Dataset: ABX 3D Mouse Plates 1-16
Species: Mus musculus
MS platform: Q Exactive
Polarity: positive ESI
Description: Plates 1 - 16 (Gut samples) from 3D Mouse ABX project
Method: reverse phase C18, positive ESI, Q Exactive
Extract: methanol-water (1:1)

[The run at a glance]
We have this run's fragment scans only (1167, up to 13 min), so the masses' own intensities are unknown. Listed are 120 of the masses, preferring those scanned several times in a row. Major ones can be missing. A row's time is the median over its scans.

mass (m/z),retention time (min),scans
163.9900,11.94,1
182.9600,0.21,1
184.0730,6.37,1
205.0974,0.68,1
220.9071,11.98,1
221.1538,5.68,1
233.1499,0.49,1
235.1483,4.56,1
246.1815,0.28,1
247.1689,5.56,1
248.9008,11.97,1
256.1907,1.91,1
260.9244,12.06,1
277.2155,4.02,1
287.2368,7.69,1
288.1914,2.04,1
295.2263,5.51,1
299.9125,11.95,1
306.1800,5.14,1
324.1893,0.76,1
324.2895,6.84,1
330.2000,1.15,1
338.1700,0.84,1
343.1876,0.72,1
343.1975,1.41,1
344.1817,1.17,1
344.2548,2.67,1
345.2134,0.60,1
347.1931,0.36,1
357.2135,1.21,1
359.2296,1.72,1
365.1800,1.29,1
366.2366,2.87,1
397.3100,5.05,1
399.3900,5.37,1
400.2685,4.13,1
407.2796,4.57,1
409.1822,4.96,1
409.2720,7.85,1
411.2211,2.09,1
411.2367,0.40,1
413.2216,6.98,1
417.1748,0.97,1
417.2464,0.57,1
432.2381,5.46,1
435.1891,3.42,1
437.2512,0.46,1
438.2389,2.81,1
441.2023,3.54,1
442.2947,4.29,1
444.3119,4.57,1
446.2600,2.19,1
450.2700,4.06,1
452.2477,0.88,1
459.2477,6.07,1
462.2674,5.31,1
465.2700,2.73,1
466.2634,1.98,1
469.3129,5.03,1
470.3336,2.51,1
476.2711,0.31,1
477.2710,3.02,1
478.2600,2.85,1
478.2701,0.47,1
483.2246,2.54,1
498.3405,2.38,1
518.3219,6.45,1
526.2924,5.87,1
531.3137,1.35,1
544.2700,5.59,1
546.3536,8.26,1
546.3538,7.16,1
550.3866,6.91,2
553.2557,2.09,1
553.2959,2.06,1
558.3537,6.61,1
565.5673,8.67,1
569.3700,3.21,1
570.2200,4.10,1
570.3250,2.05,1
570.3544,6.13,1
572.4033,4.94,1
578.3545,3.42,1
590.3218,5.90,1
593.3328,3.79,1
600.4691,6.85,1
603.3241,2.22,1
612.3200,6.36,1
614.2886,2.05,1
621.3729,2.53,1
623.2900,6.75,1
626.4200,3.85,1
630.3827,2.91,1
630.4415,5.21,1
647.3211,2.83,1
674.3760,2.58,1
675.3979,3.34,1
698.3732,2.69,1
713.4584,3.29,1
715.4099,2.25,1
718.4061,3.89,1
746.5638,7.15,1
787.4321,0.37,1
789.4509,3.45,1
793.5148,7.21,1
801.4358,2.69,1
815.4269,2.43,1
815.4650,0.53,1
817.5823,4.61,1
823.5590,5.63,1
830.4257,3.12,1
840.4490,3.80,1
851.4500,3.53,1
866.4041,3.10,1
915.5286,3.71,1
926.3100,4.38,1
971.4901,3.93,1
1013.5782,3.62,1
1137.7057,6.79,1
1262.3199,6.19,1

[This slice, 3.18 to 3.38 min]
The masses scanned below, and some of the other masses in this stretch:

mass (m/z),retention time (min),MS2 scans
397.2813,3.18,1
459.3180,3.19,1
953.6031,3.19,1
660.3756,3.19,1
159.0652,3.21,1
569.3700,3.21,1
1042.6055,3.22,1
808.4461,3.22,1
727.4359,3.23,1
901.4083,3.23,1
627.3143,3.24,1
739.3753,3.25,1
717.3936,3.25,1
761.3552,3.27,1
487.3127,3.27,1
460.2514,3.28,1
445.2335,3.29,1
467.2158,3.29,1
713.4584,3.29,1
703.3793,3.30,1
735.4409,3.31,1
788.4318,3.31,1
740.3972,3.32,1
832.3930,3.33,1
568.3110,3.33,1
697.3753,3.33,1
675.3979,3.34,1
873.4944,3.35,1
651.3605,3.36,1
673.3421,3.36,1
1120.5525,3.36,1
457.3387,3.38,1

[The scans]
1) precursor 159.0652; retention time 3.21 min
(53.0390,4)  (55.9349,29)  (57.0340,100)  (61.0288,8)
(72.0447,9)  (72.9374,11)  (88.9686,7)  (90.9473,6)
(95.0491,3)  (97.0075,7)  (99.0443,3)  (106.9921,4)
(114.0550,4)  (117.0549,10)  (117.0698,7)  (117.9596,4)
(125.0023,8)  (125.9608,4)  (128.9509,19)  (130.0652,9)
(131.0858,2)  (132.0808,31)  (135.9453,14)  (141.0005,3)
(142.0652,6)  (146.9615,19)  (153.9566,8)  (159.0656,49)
Tentative composition C7H11O4+.

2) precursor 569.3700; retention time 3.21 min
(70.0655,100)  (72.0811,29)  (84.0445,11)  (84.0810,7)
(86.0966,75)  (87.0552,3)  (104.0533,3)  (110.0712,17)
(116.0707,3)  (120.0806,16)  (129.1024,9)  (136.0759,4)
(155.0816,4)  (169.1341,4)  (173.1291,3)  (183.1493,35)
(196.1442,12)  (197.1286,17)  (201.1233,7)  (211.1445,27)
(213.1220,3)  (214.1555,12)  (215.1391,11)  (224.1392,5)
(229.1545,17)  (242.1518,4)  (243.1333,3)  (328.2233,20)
Ion C27H49N6O7+, likely [M+H]+ of C27H48N6O7; structure open. Estimated probability 0.88.
Peak formulas, by exact mass:
- m/z 328.2233 C16H30N3O4+
- m/z 229.1545 C11H21N2O3+
- m/z 224.1392 C11H18N3O2+
- m/z 215.1391 C10H19N2O3+
- m/z 214.1555 C10H20N3O2+
- m/z 211.1445 C11H19N2O2+
- m/z 201.1233 C9H17N2O3+
- m/z 197.1286 C10H17N2O2+
- m/z 196.1442 C10H18N3O+
- m/z 183.1493 C10H19N2O+
- m/z 169.1341 C9H17N2O+
- m/z 129.1024 C6H13N2O+
- m/z 120.0806 C8H10N+
- m/z 110.0712 C5H8N3+
- m/z 86.0966 C5H12N+
- m/z 84.0810 C5H10N+
- m/z 84.0445 C4H6NO+
- m/z 72.0811 C4H10N+
- m/z 70.0655 C4H8N+

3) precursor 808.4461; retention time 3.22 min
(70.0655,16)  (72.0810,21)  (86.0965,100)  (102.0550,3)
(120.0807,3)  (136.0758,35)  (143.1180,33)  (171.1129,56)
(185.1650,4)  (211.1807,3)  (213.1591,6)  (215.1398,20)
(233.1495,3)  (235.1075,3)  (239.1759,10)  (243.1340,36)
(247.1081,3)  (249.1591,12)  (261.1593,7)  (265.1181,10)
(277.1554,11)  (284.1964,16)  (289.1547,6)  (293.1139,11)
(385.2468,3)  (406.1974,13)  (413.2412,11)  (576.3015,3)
By mass alone: 143.1180 C7H15N2O+, 86.0965 C5H12N+, 72.0810 C4H10N+, 70.0655 C4H8N+. Often a marker: 86.0965 (leucine or isoleucine immonium), 70.0655 (proline immonium); isomers are possible. No formula scored well. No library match.

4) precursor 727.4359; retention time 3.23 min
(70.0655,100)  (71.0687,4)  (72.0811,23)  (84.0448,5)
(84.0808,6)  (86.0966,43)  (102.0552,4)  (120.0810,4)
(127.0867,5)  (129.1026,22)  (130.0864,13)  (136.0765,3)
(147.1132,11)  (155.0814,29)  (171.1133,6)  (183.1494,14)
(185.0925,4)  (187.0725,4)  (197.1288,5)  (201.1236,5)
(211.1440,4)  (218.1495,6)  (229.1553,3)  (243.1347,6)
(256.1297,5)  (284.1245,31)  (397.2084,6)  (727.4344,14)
By mass alone: 147.1132 C6H15N2O2+, 130.0864 C6H12NO2+, 129.1026 C6H13N2O+, 86.0966 C5H12N+, 84.0808 C5H10N+, 72.0811 C4H10N+, 70.0655 C4H8N+. Often a marker: 86.0966 (leucine or isoleucine immonium), 70.0655 (proline immonium); isomers are possible. No formula scored well. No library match.

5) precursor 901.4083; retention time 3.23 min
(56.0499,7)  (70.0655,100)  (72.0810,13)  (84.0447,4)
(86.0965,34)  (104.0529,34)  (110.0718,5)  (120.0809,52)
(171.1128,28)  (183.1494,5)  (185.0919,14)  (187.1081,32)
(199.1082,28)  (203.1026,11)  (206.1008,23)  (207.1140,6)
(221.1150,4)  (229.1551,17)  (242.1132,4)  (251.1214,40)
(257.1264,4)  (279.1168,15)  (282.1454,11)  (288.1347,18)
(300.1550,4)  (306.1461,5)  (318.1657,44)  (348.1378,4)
Tentative composition C42H61N8O12S+. Estimated probability 0.69.
Peak formulas, by exact mass:
- m/z 318.1657 C13H24N3O6+
- m/z 300.1550 C13H22N3O5+
- m/z 257.1264 C11H13N8+
- m/z 242.1132 C10H16N3O4+
- m/z 229.1551 C11H21N2O3+
- m/z 203.1026 C8H15N2O4+
- m/z 187.1081 C8H15N2O3+
- m/z 185.0919 C8H13N2O3+
- m/z 183.1494 C10H19N2O+
- m/z 171.1128 C8H15N2O2+
- m/z 120.0809 C8H10N+
- m/z 110.0718 C5H8N3+
- m/z 104.0529 C4H10NS+
- m/z 86.0965 C5H12N+
- m/z 72.0810 C4H10N+
- m/z 70.0655 C4H8N+
- m/z 56.0499 C3H6N+
Chance of each structure for C42H60N8O12S [M+H]+:
- 0.12 CSCCC(N)C(=O)NC(Cc1ccccc1)C(=O)NC(C)C(=O)NC(CO)C(=O)NC(Cc1ccccc1)C(=O)N1CCCC1C(=O)NC(C(=O)NC(C(=O)O)C(C)O)C(C)O (in silico)
- 0.88 other

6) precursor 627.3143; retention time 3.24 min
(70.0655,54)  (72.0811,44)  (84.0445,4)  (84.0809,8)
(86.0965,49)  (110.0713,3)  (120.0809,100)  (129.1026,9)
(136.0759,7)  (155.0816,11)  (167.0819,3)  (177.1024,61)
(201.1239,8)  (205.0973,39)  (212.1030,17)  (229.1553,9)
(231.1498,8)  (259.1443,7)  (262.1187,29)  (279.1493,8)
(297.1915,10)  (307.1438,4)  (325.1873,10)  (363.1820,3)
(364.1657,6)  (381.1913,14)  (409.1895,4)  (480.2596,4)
By mass alone: 136.0759 C8H10NO+, 129.1026 C6H13N2O+, 120.0809 C8H10N+, 86.0965 C5H12N+, 84.0809 C5H10N+, 72.0811 C4H10N+, 70.0655 C4H8N+. Often a marker: 120.0809 (phenylalanine immonium), 86.0965 (leucine or isoleucine immonium), 70.0655 (proline immonium); isomers are possible. No formula scored well. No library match.

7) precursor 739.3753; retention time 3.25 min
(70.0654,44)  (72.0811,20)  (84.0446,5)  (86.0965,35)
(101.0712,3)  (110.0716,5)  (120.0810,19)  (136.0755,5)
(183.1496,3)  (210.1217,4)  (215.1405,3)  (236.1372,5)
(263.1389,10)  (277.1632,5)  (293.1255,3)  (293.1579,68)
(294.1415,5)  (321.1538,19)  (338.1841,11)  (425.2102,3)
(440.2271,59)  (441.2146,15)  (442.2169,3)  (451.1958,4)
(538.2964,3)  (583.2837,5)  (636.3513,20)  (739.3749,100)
Tentative composition C34H52N8NaO9+. Another ion of the same compound would help confirm this. Estimated probability 0.73.
Peak formulas, by exact mass:
- m/z 739.3749 precursor
- m/z 263.1389 C14H19N2O3+
- m/z 236.1372 C10H19N3NaO2+
- m/z 215.1405 C13H20NaO+
- m/z 210.1217 C8H17N3NaO2+
- m/z 183.1496 C10H19N2O+
- m/z 136.0755 C8H10NO+
- m/z 120.0810 C8H10N+
- m/z 110.0716 C5H8N3+
- m/z 101.0712 C4H9N2O+
- m/z 86.0965 C5H12N+
- m/z 84.0446 C4H6NO+
- m/z 72.0811 C4H10N+
- m/z 70.0654 C4H8N+

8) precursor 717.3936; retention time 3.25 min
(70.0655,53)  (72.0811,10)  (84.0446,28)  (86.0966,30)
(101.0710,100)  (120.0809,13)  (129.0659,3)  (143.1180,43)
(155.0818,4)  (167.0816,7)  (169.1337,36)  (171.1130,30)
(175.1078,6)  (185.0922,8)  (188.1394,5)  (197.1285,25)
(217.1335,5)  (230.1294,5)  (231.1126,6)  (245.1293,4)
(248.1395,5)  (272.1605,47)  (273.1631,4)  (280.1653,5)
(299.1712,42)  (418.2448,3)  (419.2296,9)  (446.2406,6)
Ion C34H53N8O9+, likely [M+H]+ of C34H52N8O9; structure open. Estimated probability 0.74.
Peak formulas, by exact mass:
- m/z 280.1653 C14H22N3O3+
- m/z 272.1605 C12H22N3O4+
- m/z 248.1395 C13H18N3O2+
- m/z 245.1293 C14H17N2O2+
- m/z 231.1126 C13H15N2O2+
- m/z 230.1294 C13H16N3O+
- m/z 217.1335 C13H17N2O+
- m/z 197.1285 C10H17N2O2+
- m/z 188.1394 C8H18N3O2+
- m/z 185.0922 C8H13N2O3+
- m/z 175.1078 C7H15N2O3+
- m/z 171.1130 C8H15N2O2+
- m/z 169.1337 C9H17N2O+
- m/z 167.0816 C8H11N2O2+
- m/z 155.0818 C7H11N2O2+
- m/z 143.1180 C7H15N2O+
- m/z 120.0809 C8H10N+
- m/z 101.0710 C4H9N2O+
- m/z 86.0966 C5H12N+
- m/z 84.0446 C4H6NO+
- m/z 72.0811 C4H10N+
- m/z 70.0655 C4H8N+

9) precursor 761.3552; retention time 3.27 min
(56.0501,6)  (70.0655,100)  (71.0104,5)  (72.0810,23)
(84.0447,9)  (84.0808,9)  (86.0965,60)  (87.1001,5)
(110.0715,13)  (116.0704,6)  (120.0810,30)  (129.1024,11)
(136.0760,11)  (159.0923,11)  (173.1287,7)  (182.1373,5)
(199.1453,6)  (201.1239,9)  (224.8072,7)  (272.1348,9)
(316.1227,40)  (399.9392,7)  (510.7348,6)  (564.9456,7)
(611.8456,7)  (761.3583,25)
Comes out with scan 8, and the two masses fit one molecule, C34H52N8O9, as [M+H]+ there and [M+2Na-H]+ here. Going by this scan only: By mass alone: 159.0923 C10H11N2+, 136.0760 C8H10NO+, 129.1024 C6H13N2O+, 120.0810 C8H10N+, 116.0704 C5H10NO2+, 86.0965 C5H12N+, 84.0808 C5H10N+, 84.0447 C4H6NO+, 72.0810 C4H10N+, 70.0655 C4H8N+, 56.0501 C3H6N+. Often a marker: 120.0810 (phenylalanine immonium), 86.0965 (leucine or isoleucine immonium), 70.0655 (proline immonium); isomers are possible. No formula scored well. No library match.

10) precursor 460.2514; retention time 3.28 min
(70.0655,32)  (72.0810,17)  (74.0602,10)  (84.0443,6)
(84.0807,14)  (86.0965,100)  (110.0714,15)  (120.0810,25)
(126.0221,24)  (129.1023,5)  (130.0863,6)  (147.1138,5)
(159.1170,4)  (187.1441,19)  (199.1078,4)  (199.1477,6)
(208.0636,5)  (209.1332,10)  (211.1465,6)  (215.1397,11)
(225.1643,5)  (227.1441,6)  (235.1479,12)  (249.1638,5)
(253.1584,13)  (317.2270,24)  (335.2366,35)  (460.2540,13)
Tentative composition C26H38NO4S+. Another ion of the same compound would help confirm this. Estimated probability 0.56.
Peak formulas, by exact mass:
- m/z 460.2540 precursor
- m/z 335.2366 C24H31O+ loss of C2H7NO3S
- m/z 317.2270 C24H29+
- m/z 253.1584 C18H21O+
- m/z 249.1638 C19H21+
- m/z 235.1479 C18H19+
- m/z 227.1441 C16H19O+
- m/z 225.1643 C17H21+
- m/z 209.1332 C16H17+
- m/z 208.0636 C7H14NO4S+
- m/z 199.1477 C15H19+
- m/z 159.1170 C12H15+
- m/z 130.0863 C6H12NO2+
- m/z 126.0221 C2H8NO3S+
- m/z 120.0810 C8H10N+
- m/z 86.0965 C5H12N+
- m/z 84.0807 C5H10N+
- m/z 84.0443 C4H6NO+
- m/z 74.0602 C3H8NO+
- m/z 72.0810 C4H10N+
- m/z 70.0655 C4H8N+

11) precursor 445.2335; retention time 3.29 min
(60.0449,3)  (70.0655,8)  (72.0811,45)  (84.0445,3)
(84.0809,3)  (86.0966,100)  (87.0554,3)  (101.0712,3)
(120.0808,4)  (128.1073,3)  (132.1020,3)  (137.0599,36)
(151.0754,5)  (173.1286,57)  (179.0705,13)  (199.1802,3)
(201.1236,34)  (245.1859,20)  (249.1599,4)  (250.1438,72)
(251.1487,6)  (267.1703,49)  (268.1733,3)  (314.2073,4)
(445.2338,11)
Tentatively JBIR-94, COc1cc(CCC(=O)NCCCCNC(=O)CCc2ccc(O)c(OC)c2)ccc1O (C24H32N2O6, [M+H]+). Estimated probability 0.61. Class: Phenols.
Peak formulas, by exact mass:
- m/z 445.2338 precursor
- m/z 267.1703 C14H23N2O3+ loss of C10H10O3
- m/z 250.1438 C14H20NO3+ loss of C10H13NO3
- m/z 245.1859 C12H25N2O3+
- m/z 201.1236 C9H17N2O3+
- m/z 179.0705 C10H11O3+
- m/z 173.1286 C8H17N2O2+
- m/z 151.0754 C9H11O2+
- m/z 137.0599 C8H9O2+
- m/z 120.0808 C8H10N+
- m/z 86.0966 C5H12N+
- m/z 72.0811 C4H10N+
- m/z 70.0655 C4H8N+
Chance of each structure for C24H32N2O6 [M+H]+:
- 0.61 JBIR-94, COc1cc(CCC(=O)NCCCCNC(=O)CCc2ccc(O)c(OC)c2)ccc1O
- 0.03 COc1ccc(CCC(=O)NCCCCNC(=O)CCc2ccc(OC)c(O)c2)cc1O (in silico)
- 0.36 other

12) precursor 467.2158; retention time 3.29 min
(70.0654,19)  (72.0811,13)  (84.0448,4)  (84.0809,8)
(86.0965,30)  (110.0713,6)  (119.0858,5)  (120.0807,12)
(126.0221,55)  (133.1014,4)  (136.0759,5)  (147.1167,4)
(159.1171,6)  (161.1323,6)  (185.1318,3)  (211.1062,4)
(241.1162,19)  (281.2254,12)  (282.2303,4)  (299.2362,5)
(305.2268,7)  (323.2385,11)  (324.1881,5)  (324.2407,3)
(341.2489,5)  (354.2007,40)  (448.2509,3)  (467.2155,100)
Elutes with scan 11, and the two masses fit one molecule, C24H32N2O6, as [M+H]+ there and [M+Na]+ here. Tentatively JBIR-94, COc1cc(CCC(=O)NCCCCNC(=O)CCc2ccc(O)c(OC)c2)ccc1O (C24H32N2O6, [M+Na]+). Estimated probability 0.56. Class: Phenols. Another ion of the same compound would help confirm this.
Peak formulas, by exact mass:
- m/z 467.2155 precursor
- m/z 323.2385 C23H31O+ loss of CHN2NaO5
- m/z 305.2268 C23H29+ loss of CH3N2NaO6
- m/z 241.1162 C9H18N2NaO4+
- m/z 211.1062 C8H16N2NaO3+
- m/z 185.1318 C14H17+
- m/z 161.1323 C12H17+
- m/z 159.1171 C12H15+
- m/z 147.1167 C11H15+
- m/z 136.0759 C8H10NO+
- m/z 133.1014 C10H13+
- m/z 120.0807 C8H10N+
- m/z 119.0858 C9H11+
- m/z 86.0965 C5H12N+
- m/z 84.0809 C5H10N+
- m/z 84.0448 C4H6NO+
- m/z 72.0811 C4H10N+
- m/z 70.0654 C4H8N+

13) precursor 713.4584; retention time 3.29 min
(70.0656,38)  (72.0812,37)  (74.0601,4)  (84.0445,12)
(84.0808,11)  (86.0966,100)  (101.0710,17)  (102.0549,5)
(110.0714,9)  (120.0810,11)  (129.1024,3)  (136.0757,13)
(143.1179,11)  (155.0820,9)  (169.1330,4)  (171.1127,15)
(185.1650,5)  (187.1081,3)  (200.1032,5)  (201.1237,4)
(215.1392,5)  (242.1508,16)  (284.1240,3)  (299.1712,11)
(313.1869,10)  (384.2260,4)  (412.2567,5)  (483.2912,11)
Tentative composition C33H61N8O9+. Estimated probability 0.53.
Peak formulas, by exact mass:
- m/z 242.1508 C11H20N3O3+
- m/z 215.1392 C10H19N2O3+
- m/z 200.1032 C8H14N3O3+
- m/z 185.1650 C10H21N2O+
- m/z 171.1127 C8H15N2O2+
- m/z 169.1330 C9H17N2O+
- m/z 155.0820 C7H11N2O2+
- m/z 143.1179 C7H15N2O+
- m/z 136.0757 C8H10NO+
- m/z 120.0810 C8H10N+
- m/z 110.0714 C5H8N3+
- m/z 102.0549 C4H8NO2+
- m/z 101.0710 C4H9N2O+
- m/z 86.0966 C5H12N+
- m/z 84.0808 C5H10N+
- m/z 84.0445 C4H6NO+
- m/z 74.0601 C3H8NO+
- m/z 72.0812 C4H10N+
- m/z 70.0656 C4H8N+

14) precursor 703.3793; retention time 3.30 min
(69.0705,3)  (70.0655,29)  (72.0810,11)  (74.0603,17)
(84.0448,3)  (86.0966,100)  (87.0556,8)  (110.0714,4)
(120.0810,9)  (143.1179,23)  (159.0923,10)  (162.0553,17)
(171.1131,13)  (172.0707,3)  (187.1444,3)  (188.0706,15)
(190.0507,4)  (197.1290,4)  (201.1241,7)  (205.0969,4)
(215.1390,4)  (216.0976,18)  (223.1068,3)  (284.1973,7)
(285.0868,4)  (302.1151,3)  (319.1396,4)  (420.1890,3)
By mass alone: 171.1131 C8H15N2O2+, 159.0923 C10H11N2+, 120.0810 C8H10N+, 87.0556 C3H7N2O+, 86.0966 C5H12N+, 74.0603 C3H8NO+, 72.0810 C4H10N+, 70.0655 C4H8N+. Often a marker: 86.0966 (leucine or isoleucine immonium), 70.0655 (proline immonium); isomers are possible. Ranked ion formulas (unconfirmed): C37H55N2O11+ 0.11. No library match.

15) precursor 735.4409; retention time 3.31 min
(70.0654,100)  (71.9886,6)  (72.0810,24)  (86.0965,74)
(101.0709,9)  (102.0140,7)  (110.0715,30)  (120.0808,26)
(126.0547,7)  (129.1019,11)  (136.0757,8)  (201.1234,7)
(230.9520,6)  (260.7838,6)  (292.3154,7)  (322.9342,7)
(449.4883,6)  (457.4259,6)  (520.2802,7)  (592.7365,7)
By mass alone: 120.0808 C8H10N+, 101.0709 C4H9N2O+, 86.0965 C5H12N+, 72.0810 C4H10N+, 70.0654 C4H8N+. Often a marker: 120.0808 (phenylalanine immonium), 86.0965 (leucine or isoleucine immonium), 70.0654 (proline immonium); isomers are possible. No formula scored well. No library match.

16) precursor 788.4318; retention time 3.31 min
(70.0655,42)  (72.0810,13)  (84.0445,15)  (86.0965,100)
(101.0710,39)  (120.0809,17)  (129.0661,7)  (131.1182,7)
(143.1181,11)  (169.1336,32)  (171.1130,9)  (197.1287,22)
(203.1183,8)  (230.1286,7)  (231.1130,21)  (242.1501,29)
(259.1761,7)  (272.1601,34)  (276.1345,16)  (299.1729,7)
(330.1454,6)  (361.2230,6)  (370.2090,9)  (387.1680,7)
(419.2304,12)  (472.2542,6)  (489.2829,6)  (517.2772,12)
Ion C37H58N9O10+, likely [M+H]+ of C37H57N9O10; structure open. Estimated probability 0.80. Class: Polypeptides.
Peak formulas, by exact mass:
- m/z 276.1345 C14H18N3O3+
- m/z 272.1601 C12H22N3O4+
- m/z 259.1761 C11H23N4O3+
- m/z 242.1501 C11H20N3O3+
- m/z 231.1130 C13H15N2O2+
- m/z 230.1286 C13H16N3O+
- m/z 203.1183 C12H15N2O+
- m/z 197.1287 C10H17N2O2+
- m/z 171.1130 C8H15N2O2+
- m/z 169.1336 C9H17N2O+
- m/z 143.1181 C7H15N2O+
- m/z 131.1182 C6H15N2O+
- m/z 129.0661 C5H9N2O2+
- m/z 120.0809 C8H10N+
- m/z 101.0710 C4H9N2O+
- m/z 86.0965 C5H12N+
- m/z 84.0445 C4H6NO+
- m/z 72.0810 C4H10N+
- m/z 70.0655 C4H8N+

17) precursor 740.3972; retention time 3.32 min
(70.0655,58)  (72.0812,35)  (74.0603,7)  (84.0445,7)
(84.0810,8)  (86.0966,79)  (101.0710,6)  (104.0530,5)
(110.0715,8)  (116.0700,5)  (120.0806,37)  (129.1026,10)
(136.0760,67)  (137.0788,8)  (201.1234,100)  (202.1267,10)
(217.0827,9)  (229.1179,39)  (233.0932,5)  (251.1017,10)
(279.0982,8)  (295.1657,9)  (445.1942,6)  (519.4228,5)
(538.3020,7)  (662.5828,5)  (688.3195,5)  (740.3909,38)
Tentative composition C35H55N7NaO9+. Another ion of the same compound would help confirm this. Estimated probability 0.68.
Peak formulas, by exact mass:
- m/z 740.3909 precursor
- m/z 201.1234 C9H17N2O3+
- m/z 136.0760 C8H10NO+
- m/z 129.1026 C6H13N2O+
- m/z 120.0806 C8H10N+
- m/z 116.0700 C5H10NO2+
- m/z 110.0715 C5H8N3+
- m/z 101.0710 C4H9N2O+
- m/z 86.0966 C5H12N+
- m/z 84.0810 C5H10N+
- m/z 84.0445 C4H6NO+
- m/z 74.0603 C3H8NO+
- m/z 72.0812 C4H10N+
- m/z 70.0655 C4H8N+

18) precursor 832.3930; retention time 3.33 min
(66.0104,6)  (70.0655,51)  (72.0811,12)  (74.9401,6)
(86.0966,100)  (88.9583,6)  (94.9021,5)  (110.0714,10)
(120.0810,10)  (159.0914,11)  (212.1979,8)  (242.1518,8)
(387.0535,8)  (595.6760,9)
Elutes with scan 16, and the two masses fit one molecule, C37H57N9O10, as [M+H]+ there and [M+2Na-H]+ here. From this scan alone: By mass alone: 159.0914 C10H11N2+, 120.0810 C8H10N+, 110.0714 C5H8N3+, 86.0966 C5H12N+, 72.0811 C4H10N+, 70.0655 C4H8N+. Often a marker: 86.0966 (leucine or isoleucine immonium), 70.0655 (proline immonium); isomers are possible. No formula scored well. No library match.

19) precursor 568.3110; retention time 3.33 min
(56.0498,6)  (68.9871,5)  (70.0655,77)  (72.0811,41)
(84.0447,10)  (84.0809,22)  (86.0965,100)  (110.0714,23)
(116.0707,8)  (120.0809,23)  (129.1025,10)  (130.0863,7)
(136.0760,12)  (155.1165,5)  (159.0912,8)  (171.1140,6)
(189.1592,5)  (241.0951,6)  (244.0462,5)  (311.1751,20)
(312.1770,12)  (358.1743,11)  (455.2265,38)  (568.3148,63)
Ion C28H43N5NaO6+, likely [M+Na]+ of C28H43N5O6; structure open. Estimated probability 0.90. Class: Polypeptides. Another ion of the same compound would help confirm this.
Peak formulas, by exact mass:
- m/z 568.3148 precursor
- m/z 455.2265 C22H32N4NaO5+ loss of C6H11NO
- m/z 311.1751 C19H23N2O2+
- m/z 244.0462 C10H6N5O3+
- m/z 241.0951 C12H14N2NaO2+
- m/z 189.1592 C9H21N2O2+
- m/z 159.0912 C10H11N2+
- m/z 136.0760 C8H10NO+
- m/z 130.0863 C6H12NO2+
- m/z 129.1025 C6H13N2O+
- m/z 120.0809 C8H10N+
- m/z 116.0707 C5H10NO2+
- m/z 110.0714 C5H8N3+
- m/z 86.0965 C5H12N+
- m/z 84.0809 C5H10N+
- m/z 84.0447 C4H6NO+
- m/z 72.0811 C4H10N+
- m/z 70.0655 C4H8N+
- m/z 56.0498 C3H6N+

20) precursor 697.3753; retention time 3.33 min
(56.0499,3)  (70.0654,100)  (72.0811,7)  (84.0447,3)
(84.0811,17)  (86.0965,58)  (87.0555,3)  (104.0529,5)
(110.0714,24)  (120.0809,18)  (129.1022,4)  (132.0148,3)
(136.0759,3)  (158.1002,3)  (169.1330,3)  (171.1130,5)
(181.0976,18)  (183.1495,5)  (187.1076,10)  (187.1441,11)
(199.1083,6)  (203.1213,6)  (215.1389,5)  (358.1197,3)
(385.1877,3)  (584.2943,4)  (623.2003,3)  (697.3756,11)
Ion C30H54N6NaO11+, likely [M+Na]+ of C30H54N6O11; structure open. Another ion of the same compound would help confirm this. Estimated probability 0.71.
Peak formulas, by exact mass:
- m/z 697.3756 precursor
- m/z 215.1389 C10H19N2O3+
- m/z 199.1083 C9H15N2O3+
- m/z 187.1441 C9H19N2O2+
- m/z 187.1076 C8H15N2O3+
- m/z 183.1495 C10H19N2O+
- m/z 181.0976 C9H13N2O2+
- m/z 171.1130 C8H15N2O2+
- m/z 120.0809 C8H10N+
- m/z 110.0714 C5H8N3+
- m/z 86.0965 C5H12N+
- m/z 84.0811 C5H10N+
- m/z 72.0811 C4H10N+
- m/z 70.0654 C4H8N+

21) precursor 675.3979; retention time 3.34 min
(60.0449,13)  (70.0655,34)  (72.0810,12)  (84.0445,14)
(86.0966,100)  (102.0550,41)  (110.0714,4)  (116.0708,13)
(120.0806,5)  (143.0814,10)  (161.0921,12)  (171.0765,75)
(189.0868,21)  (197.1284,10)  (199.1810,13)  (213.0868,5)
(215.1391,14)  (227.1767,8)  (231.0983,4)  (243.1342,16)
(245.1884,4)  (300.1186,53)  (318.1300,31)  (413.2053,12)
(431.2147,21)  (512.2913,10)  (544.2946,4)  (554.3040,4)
By mass alone: 171.0765 C7H11N2O3+, 161.0921 C6H13N2O3+, 143.0814 C6H11N2O2+, 120.0806 C8H10N+, 116.0708 C5H10NO2+, 102.0550 C4H8NO2+, 86.0966 C5H12N+, 84.0445 C4H6NO+, 72.0810 C4H10N+, 70.0655 C4H8N+, 60.0449 C2H6NO+. Often a marker: 86.0966 (leucine or isoleucine immonium), 70.0655 (proline immonium); isomers are possible. No formula scored well. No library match.

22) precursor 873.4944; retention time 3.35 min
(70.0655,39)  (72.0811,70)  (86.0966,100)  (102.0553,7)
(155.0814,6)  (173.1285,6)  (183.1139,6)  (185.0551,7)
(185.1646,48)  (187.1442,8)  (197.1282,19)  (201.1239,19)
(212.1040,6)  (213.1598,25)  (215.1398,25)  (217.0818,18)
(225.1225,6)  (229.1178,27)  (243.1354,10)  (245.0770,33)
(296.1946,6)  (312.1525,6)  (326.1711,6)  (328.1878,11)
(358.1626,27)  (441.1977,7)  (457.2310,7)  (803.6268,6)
Tentative composition C39H69N8O14+. Estimated probability 0.62.
Peak formulas, by exact mass:
- m/z 312.1525 C9H22N5O7+
- m/z 245.0770 C9H13N2O6+
- m/z 229.1178 C10H17N2O4+
- m/z 217.0818 C8H13N2O5+
- m/z 215.1398 C10H19N2O3+
- m/z 213.1598 C11H21N2O2+
- m/z 212.1040 C9H14N3O3+
- m/z 201.1239 C9H17N2O3+
- m/z 197.1282 C10H17N2O2+
- m/z 187.1442 C9H19N2O2+
- m/z 185.1646 C10H21N2O+
- m/z 185.0551 C7H9N2O4+
- m/z 183.1139 C9H15N2O2+
- m/z 173.1285 C8H17N2O2+
- m/z 155.0814 C7H11N2O2+
- m/z 102.0553 C4H8NO2+
- m/z 86.0966 C5H12N+
- m/z 72.0811 C4H10N+
- m/z 70.0655 C4H8N+

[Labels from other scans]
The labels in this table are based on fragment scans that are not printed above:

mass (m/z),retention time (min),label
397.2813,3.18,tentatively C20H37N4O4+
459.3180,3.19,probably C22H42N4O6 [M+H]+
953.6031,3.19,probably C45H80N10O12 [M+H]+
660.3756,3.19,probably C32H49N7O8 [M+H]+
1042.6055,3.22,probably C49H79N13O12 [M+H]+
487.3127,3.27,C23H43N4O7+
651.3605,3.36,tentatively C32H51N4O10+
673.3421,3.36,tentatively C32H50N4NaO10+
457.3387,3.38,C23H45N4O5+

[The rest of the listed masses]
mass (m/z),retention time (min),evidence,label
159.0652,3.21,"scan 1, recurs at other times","tentatively C7H11O4+ (perhaps background, or a peak's tail)"
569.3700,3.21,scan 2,probably C27H48N6O7 [M+H]+
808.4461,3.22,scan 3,no label
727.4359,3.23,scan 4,no label
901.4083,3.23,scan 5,tentatively C42H61N8O12S+
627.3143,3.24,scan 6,no label
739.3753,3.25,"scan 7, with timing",probably [M+Na]+ of the molecule that gives 717.3936 (C34H52N8O9)
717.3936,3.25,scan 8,probably C34H52N8O9 [M+H]+
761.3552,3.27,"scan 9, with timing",probably [M+2Na-H]+ of the molecule that gives 717.3936 (C34H52N8O9)
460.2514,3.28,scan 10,tentatively C26H38NO4S+
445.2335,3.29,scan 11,"tentatively JBIR-94, C24H32N2O6 [M+H]+"
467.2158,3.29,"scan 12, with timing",probably [M+Na]+ of the molecule that gives 445.2335 (tentatively JBIR-94)
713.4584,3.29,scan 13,tentatively C33H61N8O9+
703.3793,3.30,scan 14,no label
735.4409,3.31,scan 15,no label
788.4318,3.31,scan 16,probably C37H57N9O10 [M+H]+
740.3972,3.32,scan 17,tentatively C35H55N7NaO9+
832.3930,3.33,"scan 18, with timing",probably [M+2Na-H]+ of the molecule that gives 788.4318 (C37H57N9O10)
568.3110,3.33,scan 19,probably C28H43N5O6 [M+Na]+
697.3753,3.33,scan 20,probably C30H54N6O11 [M+Na]+
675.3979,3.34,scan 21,no label
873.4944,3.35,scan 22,tentatively C39H69N8O14+
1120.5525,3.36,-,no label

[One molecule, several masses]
- At 3.25 min, 3 masses probably come from one molecule, C34H52N8O9: 717.3936 [M+H]+, 739.3753 [M+Na]+ and 761.3552 [M+2Na-H]+.
- At 3.29 min, 2 masses probably come from one molecule, tentatively JBIR-94 (C24H32N2O6): 445.2335 [M+H]+ and 467.2158 [M+Na]+.
- At 3.31 min, 2 masses probably come from one molecule, C37H57N9O10: 788.4318 [M+H]+ and 832.3930 [M+2Na-H]+.